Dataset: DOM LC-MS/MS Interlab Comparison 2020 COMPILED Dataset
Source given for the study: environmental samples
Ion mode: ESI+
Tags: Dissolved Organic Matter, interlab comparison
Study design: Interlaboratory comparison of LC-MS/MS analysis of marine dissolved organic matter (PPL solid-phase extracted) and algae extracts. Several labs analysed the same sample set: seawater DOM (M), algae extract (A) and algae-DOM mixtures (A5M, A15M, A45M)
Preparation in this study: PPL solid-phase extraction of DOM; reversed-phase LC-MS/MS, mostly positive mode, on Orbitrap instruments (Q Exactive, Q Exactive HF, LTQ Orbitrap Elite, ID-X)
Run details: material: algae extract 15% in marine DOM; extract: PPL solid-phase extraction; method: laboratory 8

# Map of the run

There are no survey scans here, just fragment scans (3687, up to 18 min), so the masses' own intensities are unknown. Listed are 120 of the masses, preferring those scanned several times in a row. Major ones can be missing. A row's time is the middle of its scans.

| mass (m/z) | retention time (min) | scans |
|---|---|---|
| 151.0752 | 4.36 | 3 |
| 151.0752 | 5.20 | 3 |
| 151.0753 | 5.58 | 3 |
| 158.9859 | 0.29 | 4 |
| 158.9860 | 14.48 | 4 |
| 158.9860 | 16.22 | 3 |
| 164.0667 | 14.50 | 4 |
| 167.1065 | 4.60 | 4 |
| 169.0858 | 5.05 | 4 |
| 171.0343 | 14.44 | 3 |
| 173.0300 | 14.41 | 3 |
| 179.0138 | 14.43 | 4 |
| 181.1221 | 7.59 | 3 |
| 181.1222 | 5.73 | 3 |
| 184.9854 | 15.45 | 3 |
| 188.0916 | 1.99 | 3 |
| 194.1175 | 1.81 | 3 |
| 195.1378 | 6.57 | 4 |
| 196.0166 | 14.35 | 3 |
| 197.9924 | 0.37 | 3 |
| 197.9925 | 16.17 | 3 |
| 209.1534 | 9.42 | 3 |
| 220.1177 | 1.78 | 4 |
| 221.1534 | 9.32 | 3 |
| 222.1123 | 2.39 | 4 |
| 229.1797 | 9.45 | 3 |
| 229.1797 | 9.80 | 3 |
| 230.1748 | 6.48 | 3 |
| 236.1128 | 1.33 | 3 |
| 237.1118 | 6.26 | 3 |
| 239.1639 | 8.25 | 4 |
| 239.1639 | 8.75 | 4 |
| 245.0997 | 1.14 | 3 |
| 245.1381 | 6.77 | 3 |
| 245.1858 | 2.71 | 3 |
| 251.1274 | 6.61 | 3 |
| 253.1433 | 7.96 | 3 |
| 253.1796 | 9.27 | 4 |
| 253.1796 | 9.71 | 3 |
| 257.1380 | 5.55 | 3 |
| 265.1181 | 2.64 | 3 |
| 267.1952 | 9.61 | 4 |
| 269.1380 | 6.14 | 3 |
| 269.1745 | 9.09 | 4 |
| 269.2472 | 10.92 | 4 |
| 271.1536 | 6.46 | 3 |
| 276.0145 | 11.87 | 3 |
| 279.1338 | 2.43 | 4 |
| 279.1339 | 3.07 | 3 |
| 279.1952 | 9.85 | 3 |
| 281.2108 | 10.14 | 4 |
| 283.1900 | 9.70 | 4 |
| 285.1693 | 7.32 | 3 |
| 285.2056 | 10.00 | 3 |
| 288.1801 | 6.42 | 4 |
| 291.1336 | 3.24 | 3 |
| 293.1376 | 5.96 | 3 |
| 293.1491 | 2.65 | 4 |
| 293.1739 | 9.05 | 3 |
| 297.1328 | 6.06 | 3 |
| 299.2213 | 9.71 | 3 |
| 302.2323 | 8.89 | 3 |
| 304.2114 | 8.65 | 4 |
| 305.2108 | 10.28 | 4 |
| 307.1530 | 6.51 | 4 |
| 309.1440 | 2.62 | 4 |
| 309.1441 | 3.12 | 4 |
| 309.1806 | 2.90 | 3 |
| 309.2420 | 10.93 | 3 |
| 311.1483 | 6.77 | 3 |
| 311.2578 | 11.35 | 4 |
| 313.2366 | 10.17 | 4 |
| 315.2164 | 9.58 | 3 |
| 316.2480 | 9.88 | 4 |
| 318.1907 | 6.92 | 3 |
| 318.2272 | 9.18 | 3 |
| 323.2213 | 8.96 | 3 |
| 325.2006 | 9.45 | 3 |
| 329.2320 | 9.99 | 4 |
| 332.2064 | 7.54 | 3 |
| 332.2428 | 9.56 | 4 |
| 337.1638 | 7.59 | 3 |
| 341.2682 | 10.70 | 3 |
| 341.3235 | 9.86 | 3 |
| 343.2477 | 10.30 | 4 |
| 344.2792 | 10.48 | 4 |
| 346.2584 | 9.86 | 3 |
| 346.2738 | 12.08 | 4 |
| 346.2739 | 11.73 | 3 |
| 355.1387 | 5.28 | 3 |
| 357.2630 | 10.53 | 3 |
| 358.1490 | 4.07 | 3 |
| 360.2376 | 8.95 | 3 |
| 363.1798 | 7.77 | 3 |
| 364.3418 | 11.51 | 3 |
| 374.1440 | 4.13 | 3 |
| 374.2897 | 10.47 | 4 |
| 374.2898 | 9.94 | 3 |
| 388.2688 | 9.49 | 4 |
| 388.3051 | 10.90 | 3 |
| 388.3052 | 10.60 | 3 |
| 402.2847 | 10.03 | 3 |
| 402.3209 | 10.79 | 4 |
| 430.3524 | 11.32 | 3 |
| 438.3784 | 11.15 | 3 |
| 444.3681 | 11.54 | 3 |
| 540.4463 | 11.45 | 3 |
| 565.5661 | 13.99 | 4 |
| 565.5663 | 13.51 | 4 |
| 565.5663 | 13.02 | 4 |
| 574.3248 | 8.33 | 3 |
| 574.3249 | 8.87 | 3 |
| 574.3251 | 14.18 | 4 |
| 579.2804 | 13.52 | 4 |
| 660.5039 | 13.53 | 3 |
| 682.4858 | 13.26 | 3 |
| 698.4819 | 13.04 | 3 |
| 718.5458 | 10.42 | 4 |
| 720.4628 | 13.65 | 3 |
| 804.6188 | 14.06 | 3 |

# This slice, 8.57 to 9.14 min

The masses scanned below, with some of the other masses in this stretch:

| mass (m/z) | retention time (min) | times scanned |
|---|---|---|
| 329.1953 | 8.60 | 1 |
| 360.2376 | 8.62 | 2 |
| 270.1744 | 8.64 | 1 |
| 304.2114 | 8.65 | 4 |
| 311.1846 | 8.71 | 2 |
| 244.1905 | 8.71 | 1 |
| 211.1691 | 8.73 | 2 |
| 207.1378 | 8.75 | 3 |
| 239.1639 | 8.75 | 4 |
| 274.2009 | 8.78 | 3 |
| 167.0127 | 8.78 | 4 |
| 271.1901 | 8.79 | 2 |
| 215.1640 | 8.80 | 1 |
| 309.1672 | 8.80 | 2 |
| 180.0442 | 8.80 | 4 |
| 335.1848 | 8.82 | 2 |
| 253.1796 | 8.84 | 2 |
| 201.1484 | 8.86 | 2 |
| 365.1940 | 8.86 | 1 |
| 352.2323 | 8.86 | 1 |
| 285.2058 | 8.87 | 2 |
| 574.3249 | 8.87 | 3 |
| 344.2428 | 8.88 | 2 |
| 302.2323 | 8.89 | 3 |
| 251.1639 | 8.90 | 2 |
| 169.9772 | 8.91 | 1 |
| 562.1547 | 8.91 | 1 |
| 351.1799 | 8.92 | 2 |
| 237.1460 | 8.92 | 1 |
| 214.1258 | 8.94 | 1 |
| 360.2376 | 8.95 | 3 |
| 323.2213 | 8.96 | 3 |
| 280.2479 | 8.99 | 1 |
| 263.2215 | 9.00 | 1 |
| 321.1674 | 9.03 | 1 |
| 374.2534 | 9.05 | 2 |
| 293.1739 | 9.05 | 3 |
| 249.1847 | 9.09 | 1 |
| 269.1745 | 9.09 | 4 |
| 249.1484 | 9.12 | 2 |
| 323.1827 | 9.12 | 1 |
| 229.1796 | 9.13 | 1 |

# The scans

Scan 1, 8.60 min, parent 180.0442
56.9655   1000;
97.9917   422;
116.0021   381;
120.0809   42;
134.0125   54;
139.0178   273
Probably not a sample metabolite as such: calcium adduct ion, CaC6H10N3O+. (p = 0.90)

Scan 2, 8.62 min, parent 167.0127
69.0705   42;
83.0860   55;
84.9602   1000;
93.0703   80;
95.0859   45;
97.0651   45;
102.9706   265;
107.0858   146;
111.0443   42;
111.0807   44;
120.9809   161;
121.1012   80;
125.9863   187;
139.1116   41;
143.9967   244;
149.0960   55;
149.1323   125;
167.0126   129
Reads as inorganic or metal-containing ion. (p = 0.80)

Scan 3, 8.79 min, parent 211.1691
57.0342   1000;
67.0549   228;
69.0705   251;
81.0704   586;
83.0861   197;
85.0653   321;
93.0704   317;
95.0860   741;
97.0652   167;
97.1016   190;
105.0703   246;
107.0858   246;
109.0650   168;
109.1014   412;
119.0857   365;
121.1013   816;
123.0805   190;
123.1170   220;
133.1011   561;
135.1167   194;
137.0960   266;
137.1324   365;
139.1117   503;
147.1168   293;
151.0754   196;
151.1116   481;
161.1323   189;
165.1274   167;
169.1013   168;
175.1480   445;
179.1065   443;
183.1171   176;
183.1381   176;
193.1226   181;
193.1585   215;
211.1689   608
Likely formula C13H22O2 ([M+H]+, ion C13H23O2+). (p = 0.86).
Peak formulas, by exact mass: 57.0342: C3H5O+; 67.0549: C5H7+; 69.0705: C5H9+; 81.0704: C6H9+; 83.0861: C6H11+; 85.0653: C5H9O+; 93.0704: C7H9+; 95.0860: C7H11+; 97.0652: C6H9O+; 97.1016: C7H13+; 105.0703: C8H9+; 107.0858: C8H11+; 109.0650: C7H9O+; 109.1014: C8H13+; 121.1013: C9H13+ loss of C4H10O2; 123.0805: C8H11O+ loss of C5H12O; 123.1170: C9H15+ loss of C4H8O2; 133.1011: C10H13+; 135.1167: C10H15+ loss of C3H8O2; 137.0960: C9H13O+ loss of C4H10O; 137.1324: C10H17+ loss of C3H6O2; 139.1117: C9H15O+ loss of C4H8O; 147.1168: C11H15+; 151.1116: C10H15O+ loss of C3H8O; 161.1323: C12H17+; 165.1274: C11H17O+ loss of C2H6O; 175.1480: C13H19+ loss of 2 H2O; 183.1381: C11H19O2+ loss of C2H4; 193.1585: C13H21O+ loss of H2O; 211.1689: C13H23O2+ precursor

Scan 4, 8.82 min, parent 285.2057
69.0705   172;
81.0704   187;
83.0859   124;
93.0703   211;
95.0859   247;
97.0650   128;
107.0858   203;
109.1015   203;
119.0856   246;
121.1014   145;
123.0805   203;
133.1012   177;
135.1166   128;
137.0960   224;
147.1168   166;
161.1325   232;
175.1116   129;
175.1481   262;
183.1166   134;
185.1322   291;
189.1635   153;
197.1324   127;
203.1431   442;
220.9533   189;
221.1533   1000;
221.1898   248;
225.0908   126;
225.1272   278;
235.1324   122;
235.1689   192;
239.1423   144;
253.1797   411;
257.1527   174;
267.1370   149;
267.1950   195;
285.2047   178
Likely formula C16H28O4 ([M+H]+, ion C16H29O4+). (p = 0.78).
Structure candidates for C16H28O4 [M+H]+, most likely first: dimethyl tetradec-2-enedioate, COC(=O)C=CCCCCCCCCCCC(=O)OC 0.07; something else 0.93
Peak formulas, by exact mass: 69.0705: C5H9+; 81.0704: C6H9+; 83.0859: C6H11+; 93.0703: C7H9+; 95.0859: C7H11+; 97.0650: C6H9O+; 107.0858: C8H11+; 109.1015: C8H13+; 119.0856: C9H11+; 121.1014: C9H13+; 123.0805: C8H11O+; 133.1012: C10H13+; 135.1166: C10H15+; 137.0960: C9H13O+; 147.1168: C11H15+; 175.1481: C13H19+; 183.1166: C14H15+; 185.1322: C14H17+; 189.1635: C14H21+; 197.1324: C15H17+; 203.1431: C14H19O+; 221.1533: C14H21O2+; 221.1898: C15H25O+ loss of CH2O2 + H2O; 235.1689: C15H23O2+; 253.1797: C15H25O3+ loss of CH4O; 267.1950: C16H27O3+ loss of H2O; 285.2047: C16H29O4+ precursor

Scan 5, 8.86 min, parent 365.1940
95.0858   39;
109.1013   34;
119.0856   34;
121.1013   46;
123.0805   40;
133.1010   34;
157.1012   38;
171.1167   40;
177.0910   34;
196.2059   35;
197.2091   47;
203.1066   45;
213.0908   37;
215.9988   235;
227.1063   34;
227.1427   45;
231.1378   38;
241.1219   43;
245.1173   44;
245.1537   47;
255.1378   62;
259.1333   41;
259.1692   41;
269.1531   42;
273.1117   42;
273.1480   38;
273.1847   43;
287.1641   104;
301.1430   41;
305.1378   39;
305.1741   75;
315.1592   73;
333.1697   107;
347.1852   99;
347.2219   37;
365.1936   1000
Best ion formula, uncertain: C18H30NaO6+. Another ion of the same compound would help confirm this. (p = 0.56).
Peak formulas, by exact mass: 95.0858: C7H11+; 109.1013: C8H13+; 119.0856: C9H11+; 121.1013: C9H13+; 123.0805: C8H11O+; 133.1010: C10H13+; 157.1012: C12H13+; 171.1167: C13H15+; 177.0910: C11H13O2+; 227.1063: C15H15O2+; 227.1427: C16H19O+; 231.1378: C15H19O2+; 241.1219: C16H17O2+; 245.1173: C15H17O3+; 245.1537: C16H21O2+; 255.1378: C17H19O2+; 259.1333: C16H19O3+; 259.1692: C17H23O2+; 269.1531: C18H21O2+; 273.1480: C17H21O3+; 273.1847: C18H25O2+; 287.1641: C18H23O3+; 365.1936: C18H30NaO6+ precursor

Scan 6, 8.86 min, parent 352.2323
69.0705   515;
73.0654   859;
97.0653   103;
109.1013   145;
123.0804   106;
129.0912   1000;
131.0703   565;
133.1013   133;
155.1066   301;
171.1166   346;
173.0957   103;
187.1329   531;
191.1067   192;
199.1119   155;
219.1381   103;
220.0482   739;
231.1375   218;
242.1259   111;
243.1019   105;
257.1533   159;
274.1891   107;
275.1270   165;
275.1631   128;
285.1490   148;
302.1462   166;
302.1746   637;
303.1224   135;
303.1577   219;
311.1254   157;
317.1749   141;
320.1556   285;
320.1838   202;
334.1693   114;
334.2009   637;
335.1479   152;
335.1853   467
Likely formula C16H30O7 ([M+NH4]+, ion C16H34NO7+). This scan alone may not settle the call. (p = 0.83).
Peak formulas, by exact mass: 69.0705: C5H9+; 73.0654: C4H9O+; 97.0653: C6H9O+; 109.1013: C8H13+; 123.0804: C8H11O+; 129.0912: C7H13O2+; 131.0703: C6H11O3+; 133.1013: C10H13+; 155.1066: C9H15O2+; 171.1166: C13H15+; 173.0957: C12H13O+; 187.1329: C10H19O3+; 191.1067: C12H15O2+; 219.1381: C14H19O2+

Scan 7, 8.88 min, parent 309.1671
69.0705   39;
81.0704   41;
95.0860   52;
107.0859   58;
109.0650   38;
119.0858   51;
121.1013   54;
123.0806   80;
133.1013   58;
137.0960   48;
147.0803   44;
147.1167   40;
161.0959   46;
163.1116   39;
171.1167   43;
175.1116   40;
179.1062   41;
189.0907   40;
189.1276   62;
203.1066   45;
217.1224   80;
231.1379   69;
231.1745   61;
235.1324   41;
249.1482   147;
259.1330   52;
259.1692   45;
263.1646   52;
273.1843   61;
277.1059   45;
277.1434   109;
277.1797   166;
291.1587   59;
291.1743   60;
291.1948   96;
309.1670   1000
Best ion formula, uncertain: C15H26NaO5+. (p = 0.75).
Peak formulas, by exact mass: 69.0705: C5H9+; 81.0704: C6H9+; 95.0860: C7H11+; 107.0859: C8H11+; 109.0650: C7H9O+; 119.0858: C9H11+; 121.1013: C9H13+; 123.0806: C8H11O+; 133.1013: C10H13+; 137.0960: C9H13O+; 147.0803: C10H11O+; 147.1167: C11H15+; 161.0959: C11H13O+; 163.1116: C11H15O+; 171.1167: C13H15+; 175.1116: C12H15O+; 179.1062: C11H15O2+; 189.0907: C12H13O2+; 189.1276: C13H17O+; 203.1066: C13H15O2+; 217.1224: C14H17O2+; 231.1379: C15H19O2+; 235.1324: C14H19O3+; 249.1482: C15H21O3+; 309.1670: C15H26NaO5+ precursor

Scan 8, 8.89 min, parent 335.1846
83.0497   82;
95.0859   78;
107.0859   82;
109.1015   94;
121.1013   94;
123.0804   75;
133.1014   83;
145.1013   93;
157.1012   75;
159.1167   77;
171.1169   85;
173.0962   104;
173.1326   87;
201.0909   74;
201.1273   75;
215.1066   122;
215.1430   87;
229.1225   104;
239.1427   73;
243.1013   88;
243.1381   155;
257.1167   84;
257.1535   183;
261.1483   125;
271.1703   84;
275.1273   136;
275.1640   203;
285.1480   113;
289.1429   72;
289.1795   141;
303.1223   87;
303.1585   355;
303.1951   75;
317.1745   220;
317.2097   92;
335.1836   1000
Mass differences fit H2O to 317.1745, CH4O to 303.1585, CH2O2 to 289.1795, C2H4O2 to 275.1640. Fragments with one fitting formula: 173.1326 C13H17+, 171.1169 C13H15+, 159.1167 C12H15+, 157.1012 C12H13+, 145.1013 C11H13+, 133.1014 C10H13+, 123.0804 C8H11O+, 121.1013 C9H13+, 109.1015 C8H13+, 107.0859 C8H11+, 95.0859 C7H11+, 83.0497 C5H7O+. Formula: undetermined. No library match.

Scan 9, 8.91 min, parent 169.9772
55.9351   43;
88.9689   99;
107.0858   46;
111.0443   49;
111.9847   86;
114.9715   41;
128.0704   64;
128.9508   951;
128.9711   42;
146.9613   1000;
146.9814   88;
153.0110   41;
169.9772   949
Reads as inorganic or metal-containing ion. (p = 0.80)

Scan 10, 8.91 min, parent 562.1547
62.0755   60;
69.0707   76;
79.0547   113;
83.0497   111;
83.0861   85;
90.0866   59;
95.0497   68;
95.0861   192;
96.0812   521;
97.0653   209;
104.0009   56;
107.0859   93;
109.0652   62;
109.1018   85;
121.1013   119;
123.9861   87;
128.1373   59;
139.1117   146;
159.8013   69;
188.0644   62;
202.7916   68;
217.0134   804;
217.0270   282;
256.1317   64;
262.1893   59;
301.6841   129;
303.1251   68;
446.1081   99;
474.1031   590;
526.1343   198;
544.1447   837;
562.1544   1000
C26H28NO13+ fits the precursor's mass; [M+H]+ of C26H27NO13. Structure not assigned.
Peak formulas, by exact mass: 69.0707: C5H9+; 79.0547: C6H7+; 83.0497: C5H7O+; 83.0861: C6H11+; 95.0497: C6H7O+; 95.0861: C7H11+; 96.0812: C6H10N+; 97.0653: C6H9O+; 107.0859: C8H11+; 109.0652: C7H9O+; 109.1018: C8H13+; 121.1013: C9H13+; 139.1117: C9H15O+; 446.1081: C21H20NO10+; 474.1031: C22H20NO11+ loss of C4H8O2; 526.1343: C26H24NO11+ loss of 2 H2O; 544.1447: C26H26NO12+ loss of H2O; 562.1544: C26H28NO13+ precursor

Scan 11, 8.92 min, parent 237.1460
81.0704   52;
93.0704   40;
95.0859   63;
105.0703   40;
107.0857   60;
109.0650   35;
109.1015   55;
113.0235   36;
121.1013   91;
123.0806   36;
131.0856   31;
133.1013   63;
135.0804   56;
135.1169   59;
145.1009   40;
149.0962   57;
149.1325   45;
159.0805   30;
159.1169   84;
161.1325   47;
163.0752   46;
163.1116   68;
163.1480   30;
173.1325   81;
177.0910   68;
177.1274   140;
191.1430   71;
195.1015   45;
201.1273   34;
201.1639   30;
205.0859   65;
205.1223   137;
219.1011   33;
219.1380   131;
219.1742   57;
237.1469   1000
Likely formula C12H22O3 ([M+Na]+, ion C12H22NaO3+). Another ion of the same compound would help confirm this. (p = 0.90).
Peak formulas, by exact mass: 81.0704: C6H9+; 93.0704: C7H9+; 95.0859: C7H11+; 105.0703: C8H9+; 107.0857: C8H11+; 109.0650: C7H9O+; 109.1015: C8H13+; 121.1013: C9H13+; 123.0806: C8H11O+; 131.0856: C10H11+; 133.1013: C10H13+; 135.0804: C9H11O+; 135.1169: C10H15+; 145.1009: C11H13+; 149.0962: C10H13O+; 149.1325: C11H17+; 159.1169: C12H15+; 161.1325: C12H17+; 163.1116: C11H15O+; 163.1480: C12H19+; 177.1274: C12H17O+; 237.1469: C12H22NaO3+ precursor

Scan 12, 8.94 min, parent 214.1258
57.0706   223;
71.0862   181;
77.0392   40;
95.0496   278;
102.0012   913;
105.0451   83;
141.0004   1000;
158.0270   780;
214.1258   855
[M+H]+ of C11H19NOS, probably Octhilinone, CCCCCCCCn1sccc1=O.

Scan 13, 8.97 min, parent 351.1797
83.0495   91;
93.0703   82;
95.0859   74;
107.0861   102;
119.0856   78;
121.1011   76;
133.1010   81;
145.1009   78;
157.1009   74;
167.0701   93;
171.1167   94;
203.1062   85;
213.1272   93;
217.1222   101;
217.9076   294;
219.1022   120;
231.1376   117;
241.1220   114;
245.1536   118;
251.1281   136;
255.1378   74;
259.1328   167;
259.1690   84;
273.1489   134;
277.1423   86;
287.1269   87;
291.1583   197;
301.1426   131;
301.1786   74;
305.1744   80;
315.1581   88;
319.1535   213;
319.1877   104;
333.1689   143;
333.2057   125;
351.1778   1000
Mass differences fit H2O to 333.1689, CH4O to 319.1535, C2H4O2 to 291.1583, C6H12O6 to 171.1167. Fragments with one fitting formula: 171.1167 C13H15+, 133.1010 C10H13+, 121.1011 C9H13+, 119.0856 C9H11+, 107.0861 C8H11+, 95.0859 C7H11+, 93.0703 C7H9+, 83.0495 C5H7O+. Formula: undetermined. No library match.

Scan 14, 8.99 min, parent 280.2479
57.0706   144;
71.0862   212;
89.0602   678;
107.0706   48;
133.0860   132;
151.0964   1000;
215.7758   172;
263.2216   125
Tentatively 2-[2-(2-octoxyethoxy)ethoxy]ethanol, CCCCCCCCOCCOCCOCCO or a related isomer (C14H30O4, [M+NH4]+). (p = 0.52). Likely class: Organooxygen compounds.
Structure candidates for C14H30O4 [M+NH4]+, most likely first: 2-[2-(2-octoxyethoxy)ethoxy]ethanol, CCCCCCCCOCCOCCOCCO 0.43; something else 0.57
Peak formulas, by exact mass: 57.0706: C4H9+; 71.0862: C5H11+; 107.0706: C4H11O3+; 151.0964: C6H15O4+; 263.2216: C14H31O4+ loss of NH3

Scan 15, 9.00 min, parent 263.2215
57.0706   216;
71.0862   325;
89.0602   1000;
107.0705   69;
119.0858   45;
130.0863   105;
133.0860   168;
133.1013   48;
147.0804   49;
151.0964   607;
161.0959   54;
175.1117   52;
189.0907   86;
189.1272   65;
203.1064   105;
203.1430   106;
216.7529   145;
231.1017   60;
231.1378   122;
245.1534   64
Appears at about the same time as scan 14, and together they fit one molecule, C14H30O4, as [M+NH4]+ there and [M+H]+ here. Tentatively 2-[2-(2-octoxyethoxy)ethoxy]ethanol, CCCCCCCCOCCOCCOCCO or a related isomer (C14H30O4, [M+H]+). (p = 0.51).
Structure candidates for C14H30O4 [M+H]+, most likely first: 2-[2-(2-octoxyethoxy)ethoxy]ethanol, CCCCCCCCOCCOCCOCCO 0.37; something else 0.63
Peak formulas, by exact mass: 57.0706: C4H9+; 71.0862: C5H11+; 107.0705: C4H11O3+; 119.0858: C9H11+; 133.1013: C10H13+; 151.0964: C6H15O4+

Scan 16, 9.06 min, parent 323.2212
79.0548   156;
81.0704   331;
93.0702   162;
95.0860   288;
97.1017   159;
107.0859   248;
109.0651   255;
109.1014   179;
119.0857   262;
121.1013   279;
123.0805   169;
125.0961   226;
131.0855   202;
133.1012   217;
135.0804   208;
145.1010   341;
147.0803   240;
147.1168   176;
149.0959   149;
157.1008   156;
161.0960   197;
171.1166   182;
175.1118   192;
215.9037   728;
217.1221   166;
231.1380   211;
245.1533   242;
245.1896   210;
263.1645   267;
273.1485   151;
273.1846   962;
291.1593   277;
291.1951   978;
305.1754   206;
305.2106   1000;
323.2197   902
Ion formula C19H31O4+; adduct and structure open. (p = 1.00).
Peak formulas, by exact mass: 79.0548: C6H7+; 81.0704: C6H9+; 93.0702: C7H9+; 95.0860: C7H11+; 97.1017: C7H13+; 107.0859: C8H11+; 109.0651: C7H9O+; 109.1014: C8H13+; 119.0857: C9H11+; 121.1013: C9H13+; 123.0805: C8H11O+; 125.0961: C8H13O+; 131.0855: C10H11+; 133.1012: C10H13+; 135.0804: C9H11O+; 145.1010: C11H13+; 147.0803: C10H11O+; 147.1168: C11H15+; 149.0959: C10H13O+; 157.1008: C12H13+; 161.0960: C11H13O+; 171.1166: C13H15+; 175.1118: C12H15O+; 245.1533: C16H21O2+; 245.1896: C17H25O+ loss of C2H6O3; 263.1645: C16H23O3+ loss of C3H8O; 273.1846: C18H25O2+; 291.1951: C18H27O3+ loss of CH4O; 323.2197: C19H31O4+ precursor

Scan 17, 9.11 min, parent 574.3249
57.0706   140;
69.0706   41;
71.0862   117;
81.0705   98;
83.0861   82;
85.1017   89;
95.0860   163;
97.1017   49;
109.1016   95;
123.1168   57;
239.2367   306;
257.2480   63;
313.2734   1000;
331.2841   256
A weak lead: SQMG 16:0, C25H48O11S, [M+NH4]+. (p = 0.58).
Peak formulas, by exact mass: 57.0706: C4H9+; 69.0706: C5H9+; 71.0862: C5H11+; 81.0705: C6H9+; 83.0861: C6H11+; 85.1017: C6H13+; 95.0860: C7H11+; 97.1017: C7H13+; 109.1016: C8H13+; 123.1168: C9H15+; 239.2367: C16H31O+; 257.2480: C16H33O2+; 313.2734: C19H37O3+; 331.2841: C19H39O4+

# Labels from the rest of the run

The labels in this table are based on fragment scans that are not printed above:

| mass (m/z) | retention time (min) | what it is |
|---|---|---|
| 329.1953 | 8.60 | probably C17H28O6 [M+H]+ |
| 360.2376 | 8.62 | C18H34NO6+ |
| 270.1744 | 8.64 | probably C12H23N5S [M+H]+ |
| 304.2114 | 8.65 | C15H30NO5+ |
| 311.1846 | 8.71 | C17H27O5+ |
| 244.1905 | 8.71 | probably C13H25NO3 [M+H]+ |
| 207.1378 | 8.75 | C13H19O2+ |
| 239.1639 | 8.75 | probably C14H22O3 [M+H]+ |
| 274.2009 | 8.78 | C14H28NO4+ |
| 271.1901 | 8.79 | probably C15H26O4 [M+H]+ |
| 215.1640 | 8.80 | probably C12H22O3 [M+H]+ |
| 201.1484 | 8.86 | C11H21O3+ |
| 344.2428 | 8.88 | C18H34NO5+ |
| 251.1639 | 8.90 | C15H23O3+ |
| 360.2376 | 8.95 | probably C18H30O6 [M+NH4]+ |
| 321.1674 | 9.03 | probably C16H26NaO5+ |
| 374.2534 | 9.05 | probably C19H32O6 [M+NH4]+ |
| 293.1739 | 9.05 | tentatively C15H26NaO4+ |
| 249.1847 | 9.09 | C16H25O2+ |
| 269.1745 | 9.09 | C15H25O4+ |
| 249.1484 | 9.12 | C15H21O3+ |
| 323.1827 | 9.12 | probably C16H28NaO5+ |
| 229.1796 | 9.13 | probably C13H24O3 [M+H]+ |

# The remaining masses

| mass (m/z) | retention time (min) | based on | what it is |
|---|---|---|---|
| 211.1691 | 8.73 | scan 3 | probably C13H22O2 [M+H]+ |
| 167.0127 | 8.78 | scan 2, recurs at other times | probably an inorganic or metal-containing ion (perhaps background, or a peak's tail) |
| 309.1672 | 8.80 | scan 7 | tentatively C15H26NaO5+ |
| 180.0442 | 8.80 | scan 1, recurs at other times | probably a calcium adduct ion (perhaps background, or a peak's tail) |
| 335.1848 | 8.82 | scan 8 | unlabelled |
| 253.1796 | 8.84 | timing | probably [M+H-H2O]+ of the molecule that gives 271.1901 (C15H26O4) |
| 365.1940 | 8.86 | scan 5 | tentatively C18H30NaO6+ |
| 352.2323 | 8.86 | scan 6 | probably C16H30O7 [M+NH4]+ |
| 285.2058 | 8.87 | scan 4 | probably C16H28O4 [M+H]+ |
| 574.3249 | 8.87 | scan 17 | tentatively SQMG 16:0, C25H48O11S [M+NH4]+ |
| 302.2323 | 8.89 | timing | probably [M+NH4]+ of the molecule that gives 285.2058 (C16H28O4) |
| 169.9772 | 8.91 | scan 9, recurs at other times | probably an inorganic or metal-containing ion (perhaps background, or a peak's tail) |
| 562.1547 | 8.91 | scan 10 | probably C26H27NO13 [M+H]+ |
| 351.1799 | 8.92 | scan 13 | unlabelled |
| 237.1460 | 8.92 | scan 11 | probably C12H22O3 [M+Na]+ |
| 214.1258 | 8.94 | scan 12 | likely Octhilinone, C11H19NOS [M+H]+, usually a lab contaminant |
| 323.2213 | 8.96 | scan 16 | C19H31O4+ |
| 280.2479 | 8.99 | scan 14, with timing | probably [M+NH4]+ of the molecule that gives 263.2215 (tentatively 2-[2-(2-octoxyethoxy)ethoxy]ethanol or an isomer), usually a lab contaminant |
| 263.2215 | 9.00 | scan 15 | tentatively 2-[2-(2-octoxyethoxy)ethoxy]ethanol or an isomer, C14H30O4 [M+H]+, usually a lab contaminant |

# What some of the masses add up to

- At 8.79 min, 2 masses probably come from one molecule, C15H26O4: 271.1901 [M+H]+ and 253.1796 [M+H-H2O]+.
- At 8.87 min, 2 masses probably come from one molecule, C16H28O4: 285.2058 [M+H]+ and 302.2323 [M+NH4]+.
- At 9.00 min, 2 masses probably come from one molecule, tentatively 2-[2-(2-octoxyethoxy)ethoxy]ethanol or an isomer (C14H30O4), usually a lab contaminant: 263.2215 [M+H]+ and 280.2479 [M+NH4]+.